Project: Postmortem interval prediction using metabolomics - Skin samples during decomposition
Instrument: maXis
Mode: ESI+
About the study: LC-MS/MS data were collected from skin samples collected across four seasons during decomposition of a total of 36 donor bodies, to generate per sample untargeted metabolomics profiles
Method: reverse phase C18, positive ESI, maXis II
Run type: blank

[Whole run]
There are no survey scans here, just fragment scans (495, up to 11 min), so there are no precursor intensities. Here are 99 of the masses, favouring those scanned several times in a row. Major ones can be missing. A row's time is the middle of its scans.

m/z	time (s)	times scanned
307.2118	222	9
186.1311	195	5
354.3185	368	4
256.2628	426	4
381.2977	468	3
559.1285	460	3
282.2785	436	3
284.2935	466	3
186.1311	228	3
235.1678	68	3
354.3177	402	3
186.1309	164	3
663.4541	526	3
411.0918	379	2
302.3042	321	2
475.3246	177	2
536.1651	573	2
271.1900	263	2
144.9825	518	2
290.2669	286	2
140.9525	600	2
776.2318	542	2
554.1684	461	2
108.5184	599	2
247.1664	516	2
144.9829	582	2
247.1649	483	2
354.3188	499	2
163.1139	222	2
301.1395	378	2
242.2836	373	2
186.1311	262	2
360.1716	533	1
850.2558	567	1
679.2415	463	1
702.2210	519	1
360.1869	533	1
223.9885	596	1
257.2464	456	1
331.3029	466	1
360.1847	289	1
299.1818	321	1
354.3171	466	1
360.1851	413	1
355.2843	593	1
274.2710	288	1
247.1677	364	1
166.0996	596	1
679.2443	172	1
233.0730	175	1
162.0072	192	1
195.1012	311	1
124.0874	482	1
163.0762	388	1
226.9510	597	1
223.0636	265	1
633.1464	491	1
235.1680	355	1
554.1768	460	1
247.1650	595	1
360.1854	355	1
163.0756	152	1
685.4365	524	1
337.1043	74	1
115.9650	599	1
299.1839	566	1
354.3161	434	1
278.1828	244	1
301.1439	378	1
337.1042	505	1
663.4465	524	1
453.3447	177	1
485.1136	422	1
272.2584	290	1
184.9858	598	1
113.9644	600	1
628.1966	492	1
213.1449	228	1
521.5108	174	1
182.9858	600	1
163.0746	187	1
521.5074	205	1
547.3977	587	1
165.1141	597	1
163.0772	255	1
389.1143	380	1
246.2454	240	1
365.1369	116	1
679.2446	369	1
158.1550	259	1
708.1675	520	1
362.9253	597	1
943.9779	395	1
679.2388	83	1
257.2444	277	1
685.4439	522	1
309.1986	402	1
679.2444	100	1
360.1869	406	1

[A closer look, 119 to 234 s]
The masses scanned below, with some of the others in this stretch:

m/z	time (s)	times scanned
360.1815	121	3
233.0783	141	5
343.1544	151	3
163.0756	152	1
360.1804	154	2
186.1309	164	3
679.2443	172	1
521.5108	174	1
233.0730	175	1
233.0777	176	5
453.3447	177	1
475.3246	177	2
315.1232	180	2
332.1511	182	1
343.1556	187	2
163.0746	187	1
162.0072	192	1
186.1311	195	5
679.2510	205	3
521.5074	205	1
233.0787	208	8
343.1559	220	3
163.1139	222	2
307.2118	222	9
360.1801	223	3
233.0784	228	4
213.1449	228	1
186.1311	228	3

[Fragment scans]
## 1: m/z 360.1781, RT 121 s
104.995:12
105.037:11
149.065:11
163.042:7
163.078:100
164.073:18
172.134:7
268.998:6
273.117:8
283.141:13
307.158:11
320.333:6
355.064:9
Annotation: The ion is C20H26NO5+. A better scan would help confirm this. Much of the strong signal is not assigned to this ion.

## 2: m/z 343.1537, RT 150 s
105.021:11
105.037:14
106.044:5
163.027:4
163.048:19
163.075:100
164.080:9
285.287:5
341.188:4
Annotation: [M+H]+ of C20H22O5; a weak lead is Di(propylene glycol) dibenzoate, CC(COCC(C)OC(=O)c1ccccc1)OC(=O)c1ccccc1 or something close to it. A better scan would help confirm this. (p = 0.69).
Assigned peaks: 163.075 C10H11O2+
Ranked candidates for C20H22O5 [M+H]+: Di(propylene glycol) dibenzoate, CC(COCC(C)OC(=O)c1ccccc1)OC(=O)c1ccccc1: 40% | 2-(2-benzoyloxypropoxy)propyl benzoate, CC(COC(=O)c1ccccc1)OCC(C)OC(=O)c1ccccc1: 8% | 3-(3-benzoyloxypropoxy)propyl benzoate, O=C(OCCCOCCCOC(=O)c1ccccc1)c1ccccc1: 6% | other: 46%

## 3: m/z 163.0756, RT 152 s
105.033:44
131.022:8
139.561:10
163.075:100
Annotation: The ion is C10H11O2+. A better scan would help confirm this. (p = 0.96).
Assigned peaks: 105.033 C7H5O+ loss of C3H6O | 163.075 C10H11O2+ (precursor)
Ranked candidates: Allyl benzoate, C=CCOC(=O)c1ccccc1 as [M+H]+: 34% | Benzoylacetone, CC(=O)CC(=O)c1ccccc1 as [M+H]+: 10% | 3-hydroxypropyl benzoate, O=C(OCCCO)c1ccccc1 as [M+H-H2O]+: 5% | other: 51%

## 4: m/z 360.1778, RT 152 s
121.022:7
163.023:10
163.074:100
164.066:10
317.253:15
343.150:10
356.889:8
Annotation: [M+NH4]+ of C20H22O5; a weak lead is Di(propylene glycol) dibenzoate, CC(COCC(C)OC(=O)c1ccccc1)OC(=O)c1ccccc1 or something close to it. A better scan would help confirm this. (p = 0.60).
Assigned peaks: 163.074 C10H11O2+
Ranked candidates for C20H22O5 [M+NH4]+: Di(propylene glycol) dibenzoate, CC(COCC(C)OC(=O)c1ccccc1)OC(=O)c1ccccc1: 26% | 2-(2-benzoyloxypropoxy)propyl benzoate, CC(COC(=O)c1ccccc1)OCC(C)OC(=O)c1ccccc1: 9% | 2-(1-benzoyloxypropan-2-yloxy)propyl benzoate, CC(COC(=O)c1ccccc1)OC(C)COC(=O)c1ccccc1: 8% | 3-(3-benzoyloxypropoxy)propyl benzoate, O=C(OCCCOCCCOC(=O)c1ccccc1)c1ccccc1: 6% | other: 51%

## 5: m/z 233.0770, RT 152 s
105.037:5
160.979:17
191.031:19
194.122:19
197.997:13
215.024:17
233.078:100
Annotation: Tentative composition C11H14NaO4+. A better scan would help confirm this.

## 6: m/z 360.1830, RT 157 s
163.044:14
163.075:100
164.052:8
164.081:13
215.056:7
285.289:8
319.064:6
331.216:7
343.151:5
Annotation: [M+NH4]+ of C20H22O5; a weak lead is Di(propylene glycol) dibenzoate, CC(COCC(C)OC(=O)c1ccccc1)OC(=O)c1ccccc1 or something close to it. A better scan would help confirm this. (p = 0.59).
Assigned peaks: 163.075 C10H11O2+ | 343.151 C20H23O5+ loss of NH3
Ranked candidates for C20H22O5 [M+NH4]+: Di(propylene glycol) dibenzoate, CC(COCC(C)OC(=O)c1ccccc1)OC(=O)c1ccccc1: 26% | 2-(2-benzoyloxypropoxy)propyl benzoate, CC(COC(=O)c1ccccc1)OCC(C)OC(=O)c1ccccc1: 9% | 2-(1-benzoyloxypropan-2-yloxy)propyl benzoate, CC(COC(=O)c1ccccc1)OC(C)COC(=O)c1ccccc1: 8% | 3-(3-benzoyloxypropoxy)propyl benzoate, O=C(OCCCOCCCOC(=O)c1ccccc1)c1ccccc1: 6% | other: 51%

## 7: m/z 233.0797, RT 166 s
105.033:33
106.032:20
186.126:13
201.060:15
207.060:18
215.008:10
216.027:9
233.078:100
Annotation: The ion is C11H14NaO4+. Another ion of the same compound would help confirm this.

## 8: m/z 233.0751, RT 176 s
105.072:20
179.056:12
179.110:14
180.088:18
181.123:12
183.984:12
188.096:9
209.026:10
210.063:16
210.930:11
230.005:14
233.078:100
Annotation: Tentative composition C11H14NaO4+. Another ion of the same compound would help confirm this. Much of the strong signal is not assigned to this ion.

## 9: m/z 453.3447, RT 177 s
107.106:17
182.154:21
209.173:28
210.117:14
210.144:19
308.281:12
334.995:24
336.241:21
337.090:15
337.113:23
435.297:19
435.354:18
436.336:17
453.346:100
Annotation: Tentative composition C24H45N4O4+. This spectrum alone may not be enough to confirm it.

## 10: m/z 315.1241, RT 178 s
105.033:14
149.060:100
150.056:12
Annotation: Tentative composition C18H19O5+. A better scan would help confirm this. (p = 0.76).
Assigned peaks: 105.033 C7H5O+ | 149.060 C9H9O2+

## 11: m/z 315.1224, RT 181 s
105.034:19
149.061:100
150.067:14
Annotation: [M+H]+ of C18H18O5, probably Diethylene glycol dibenzoate, O=C(OCCOCCOC(=O)c1ccccc1)c1ccccc1. A better scan would help confirm this. (p = 0.87).
Assigned peaks: 105.034 C7H5O+ benzoyl | 149.061 C9H9O2+
Ranked candidates for C18H18O5 [M+H]+: Diethylene glycol dibenzoate, O=C(OCCOCCOC(=O)c1ccccc1)c1ccccc1: 87% | other: 13%

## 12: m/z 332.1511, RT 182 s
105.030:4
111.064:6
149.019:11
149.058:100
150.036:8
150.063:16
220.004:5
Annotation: Tentative composition C18H22NO5+. A better scan would help confirm this. Much of the strong signal is not assigned to this ion.

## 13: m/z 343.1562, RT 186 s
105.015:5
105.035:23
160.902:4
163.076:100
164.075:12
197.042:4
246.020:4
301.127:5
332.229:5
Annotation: [M+H]+ of C20H22O5; a weak lead is Di(propylene glycol) dibenzoate, CC(COCC(C)OC(=O)c1ccccc1)OC(=O)c1ccccc1 or something close to it. A better scan would help confirm this. (p = 0.68).
Assigned peaks: 163.076 C10H11O2+
Ranked candidates for C20H22O5 [M+H]+: Di(propylene glycol) dibenzoate, CC(COCC(C)OC(=O)c1ccccc1)OC(=O)c1ccccc1: 35% | 2-(2-benzoyloxypropoxy)propyl benzoate, CC(COC(=O)c1ccccc1)OCC(C)OC(=O)c1ccccc1: 6% | 3-(3-benzoyloxypropoxy)propyl benzoate, O=C(OCCCOCCCOC(=O)c1ccccc1)c1ccccc1: 6% | 3-(2-benzoyloxypropoxy)propyl benzoate, CC(COCCCOC(=O)c1ccccc1)OC(=O)c1ccccc1: 3% | other: 50%

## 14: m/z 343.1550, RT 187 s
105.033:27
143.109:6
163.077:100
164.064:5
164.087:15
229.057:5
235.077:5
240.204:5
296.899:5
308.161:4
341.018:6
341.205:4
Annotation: [M+H]+ of C20H22O5, probably Di(propylene glycol) dibenzoate, CC(COCC(C)OC(=O)c1ccccc1)OC(=O)c1ccccc1. (p = 0.83).
Assigned peaks: 105.033 C7H5O+ benzoyl | 163.077 C10H11O2+
Ranked candidates for C20H22O5 [M+H]+: Di(propylene glycol) dibenzoate, CC(COCC(C)OC(=O)c1ccccc1)OC(=O)c1ccccc1: 83% | other: 17%

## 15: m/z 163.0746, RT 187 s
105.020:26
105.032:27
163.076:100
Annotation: The ion is C10H11O2+. A better scan would help confirm this.

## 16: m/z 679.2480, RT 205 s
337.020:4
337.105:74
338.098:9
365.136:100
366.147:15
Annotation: Tentative composition C35H35N8O5S+. A better scan would help confirm this. (p = 0.60).
Ranked candidates for C35H34N8O5S [M+H]+: [C-]#[N+]C(=Cc1cc2c(s1)-c1ccc(N(C)CCOC(=O)NCc3ccc(COc4nc(N)nc5nc[nH]c45)cc3)cc1C2(C)C)C(=O)OC: 16% | COC(=O)C(C#N)=Cc1cc2c(s1)-c1ccc(N(C)CCOC(=O)NCc3ccc(COc4nc(N)nc5nc[nH]c45)cc3)cc1C2(C)C: 9% | other: 75%

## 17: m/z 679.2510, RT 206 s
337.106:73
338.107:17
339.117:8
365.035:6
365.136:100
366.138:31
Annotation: Tentative composition C35H35N8O5S+. A better scan would help confirm this. (p = 0.54).
Ranked candidates for C35H34N8O5S [M+H]+: [C-]#[N+]C(=Cc1cc2c(s1)-c1ccc(N(C)CCOC(=O)NCc3ccc(COc4nc(N)nc5nc[nH]c45)cc3)cc1C2(C)C)C(=O)OC: 13% | COC(=O)C(C#N)=Cc1cc2c(s1)-c1ccc(N(C)CCOC(=O)NCc3ccc(COc4nc(N)nc5nc[nH]c45)cc3)cc1C2(C)C: 7% | other: 80%

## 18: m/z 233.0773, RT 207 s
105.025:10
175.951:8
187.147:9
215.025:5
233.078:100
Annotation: Tentative composition C11H14NaO4+. Another ion of the same compound would help confirm this.

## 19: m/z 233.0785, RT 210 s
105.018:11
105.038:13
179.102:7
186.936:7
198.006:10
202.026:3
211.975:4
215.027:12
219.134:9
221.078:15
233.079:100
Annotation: Tentative composition C11H14NaO4+. Another ion of the same compound would help confirm this.

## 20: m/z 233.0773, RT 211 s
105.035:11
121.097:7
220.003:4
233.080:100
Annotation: Tentative composition C11H14NaO4+. Another ion of the same compound would help confirm this.

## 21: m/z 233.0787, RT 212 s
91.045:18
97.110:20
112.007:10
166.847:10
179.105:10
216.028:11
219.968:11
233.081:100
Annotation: Tentative composition C11H14NaO4+. Another ion of the same compound would help confirm this.

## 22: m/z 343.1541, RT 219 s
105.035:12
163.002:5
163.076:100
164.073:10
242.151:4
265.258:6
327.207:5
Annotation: Likely Di(propylene glycol) dibenzoate, CC(COCC(C)OC(=O)c1ccccc1)OC(=O)c1ccccc1 or a close isomer (C20H22O5, [M+H]+). A better scan would help confirm this. (p = 0.70).
Assigned peaks: 105.035 C7H5O+ | 163.076 C10H11O2+
Ranked candidates for C20H22O5 [M+H]+: Di(propylene glycol) dibenzoate, CC(COCC(C)OC(=O)c1ccccc1)OC(=O)c1ccccc1: 35% | 2-(2-benzoyloxypropoxy)propyl benzoate, CC(COC(=O)c1ccccc1)OCC(C)OC(=O)c1ccccc1: 3% | other: 62%

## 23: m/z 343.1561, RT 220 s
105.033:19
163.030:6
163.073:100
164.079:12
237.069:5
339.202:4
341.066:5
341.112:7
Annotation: Tentative composition C20H23O5+. A better scan would help confirm this. Much of the strong signal is not assigned to this ion.

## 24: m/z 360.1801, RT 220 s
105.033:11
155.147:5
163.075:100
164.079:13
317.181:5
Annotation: Likely Di(propylene glycol) dibenzoate, CC(COCC(C)OC(=O)c1ccccc1)OC(=O)c1ccccc1 or a close isomer (C20H22O5, [M+NH4]+). (p = 0.79). Likely class: Benzene and substituted derivatives. A better scan would help confirm this.
Assigned peaks: 105.033 C7H5O+ | 163.075 C10H11O2+
Ranked candidates for C20H22O5 [M+NH4]+: Di(propylene glycol) dibenzoate, CC(COCC(C)OC(=O)c1ccccc1)OC(=O)c1ccccc1: 46% | 2-(2-benzoyloxypropoxy)propyl benzoate, CC(COC(=O)c1ccccc1)OCC(C)OC(=O)c1ccccc1: 19% | 2-(1-benzoyloxypropan-2-yloxy)propyl benzoate, CC(COC(=O)c1ccccc1)OC(C)COC(=O)c1ccccc1: 9% | 3-(3-benzoyloxypropoxy)propyl benzoate, O=C(OCCCOCCCOC(=O)c1ccccc1)c1ccccc1: 8% | other: 18%

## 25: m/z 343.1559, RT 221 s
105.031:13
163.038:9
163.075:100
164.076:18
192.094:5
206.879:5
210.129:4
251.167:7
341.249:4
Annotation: [M+H]+ of C20H22O5; best candidate, uncertain: Di(propylene glycol) dibenzoate, CC(COCC(C)OC(=O)c1ccccc1)OC(=O)c1ccccc1. A better scan would help confirm this. (p = 0.50).
Assigned peaks: 163.038 C9H7O3+ | 163.075 C10H11O2+
Ranked candidates for C20H22O5 [M+H]+: Di(propylene glycol) dibenzoate, CC(COCC(C)OC(=O)c1ccccc1)OC(=O)c1ccccc1: 50% | 2-(2-benzoyloxypropoxy)propyl benzoate, CC(COC(=O)c1ccccc1)OCC(C)OC(=O)c1ccccc1: 7% | 3-(3-benzoyloxypropoxy)propyl benzoate, O=C(OCCCOCCCOC(=O)c1ccccc1)c1ccccc1: 5% | other: 38%

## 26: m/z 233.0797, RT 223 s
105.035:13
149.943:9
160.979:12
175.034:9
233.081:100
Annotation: Tentative composition C11H14NaO4+. Another ion of the same compound would help confirm this.

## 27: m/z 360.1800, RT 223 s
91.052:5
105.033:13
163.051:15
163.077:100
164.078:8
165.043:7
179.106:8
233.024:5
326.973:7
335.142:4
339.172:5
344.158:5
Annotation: [M+NH4]+ of C20H22O5; a weak lead is Di(propylene glycol) dibenzoate, CC(COCC(C)OC(=O)c1ccccc1)OC(=O)c1ccccc1 or something close to it. A better scan would help confirm this. (p = 0.60).
Assigned peaks: 105.033 C7H5O+ | 163.077 C10H11O2+ | 179.106 C11H15O2+
Ranked candidates for C20H22O5 [M+NH4]+: Di(propylene glycol) dibenzoate, CC(COCC(C)OC(=O)c1ccccc1)OC(=O)c1ccccc1: 26% | 2-(2-benzoyloxypropoxy)propyl benzoate, CC(COC(=O)c1ccccc1)OCC(C)OC(=O)c1ccccc1: 9% | 2-(1-benzoyloxypropan-2-yloxy)propyl benzoate, CC(COC(=O)c1ccccc1)OC(C)COC(=O)c1ccccc1: 8% | 3-(3-benzoyloxypropoxy)propyl benzoate, O=C(OCCCOCCCOC(=O)c1ccccc1)c1ccccc1: 6% | other: 51%

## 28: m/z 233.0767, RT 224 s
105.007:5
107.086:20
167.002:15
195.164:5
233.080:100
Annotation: Tentative composition C11H14NaO4+. Another ion of the same compound would help confirm this.

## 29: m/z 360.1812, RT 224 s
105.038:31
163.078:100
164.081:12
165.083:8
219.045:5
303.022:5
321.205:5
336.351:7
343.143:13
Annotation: Tentative composition C20H26NO5+. A better scan would help confirm this. Much of the strong signal is not assigned to this ion.

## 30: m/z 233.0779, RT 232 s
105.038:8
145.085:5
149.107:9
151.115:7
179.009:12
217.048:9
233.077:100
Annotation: Tentative composition C11H14NaO4+. Another ion of the same compound would help confirm this.

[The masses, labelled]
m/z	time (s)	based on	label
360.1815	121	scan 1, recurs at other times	probably C20H26NO5+ (the spectrum may be mixed) (perhaps background, or a peak's tail)
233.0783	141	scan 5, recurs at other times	tentatively C11H14NaO4+ (perhaps background, or a peak's tail)
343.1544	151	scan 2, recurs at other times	tentatively Di(propylene glycol) dibenzoate or an isomer, C20H22O5 [M+H]+, usually a lab contaminant (perhaps background, or a peak's tail)
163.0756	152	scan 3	probably C10H11O2+
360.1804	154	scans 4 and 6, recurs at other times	tentatively Di(propylene glycol) dibenzoate or an isomer, C20H22O5 [M+NH4]+, usually a lab contaminant (perhaps background, or a peak's tail)
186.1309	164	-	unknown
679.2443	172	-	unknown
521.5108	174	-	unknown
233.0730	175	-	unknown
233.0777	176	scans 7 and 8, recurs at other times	probably C11H14NaO4+ (perhaps background, or a peak's tail)
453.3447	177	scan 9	tentatively C24H45N4O4+
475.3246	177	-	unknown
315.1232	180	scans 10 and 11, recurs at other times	likely Diethylene glycol dibenzoate, C18H18O5 [M+H]+, usually a lab contaminant (perhaps background, or a peak's tail)
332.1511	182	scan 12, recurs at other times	tentatively C18H22NO5+ (the spectrum may be mixed) (perhaps background, or a peak's tail)
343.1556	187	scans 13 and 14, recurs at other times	likely Di(propylene glycol) dibenzoate, C20H22O5 [M+H]+, usually a lab contaminant (perhaps background, or a peak's tail)
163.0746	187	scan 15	probably C10H11O2+
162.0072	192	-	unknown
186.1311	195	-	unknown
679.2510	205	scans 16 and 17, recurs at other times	tentatively C35H35N8O5S+ (perhaps background, or a peak's tail)
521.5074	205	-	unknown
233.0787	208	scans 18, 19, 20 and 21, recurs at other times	tentatively C11H14NaO4+ (perhaps background, or a peak's tail)
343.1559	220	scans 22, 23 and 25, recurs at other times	likely Di(propylene glycol) dibenzoate or an isomer, C20H22O5 [M+H]+, usually a lab contaminant (perhaps background, or a peak's tail)
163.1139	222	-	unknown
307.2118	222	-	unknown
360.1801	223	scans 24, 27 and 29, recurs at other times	likely Di(propylene glycol) dibenzoate or an isomer, C20H22O5 [M+NH4]+, usually a lab contaminant (perhaps background, or a peak's tail)
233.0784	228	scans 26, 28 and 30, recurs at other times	tentatively C11H14NaO4+ (perhaps background, or a peak's tail)
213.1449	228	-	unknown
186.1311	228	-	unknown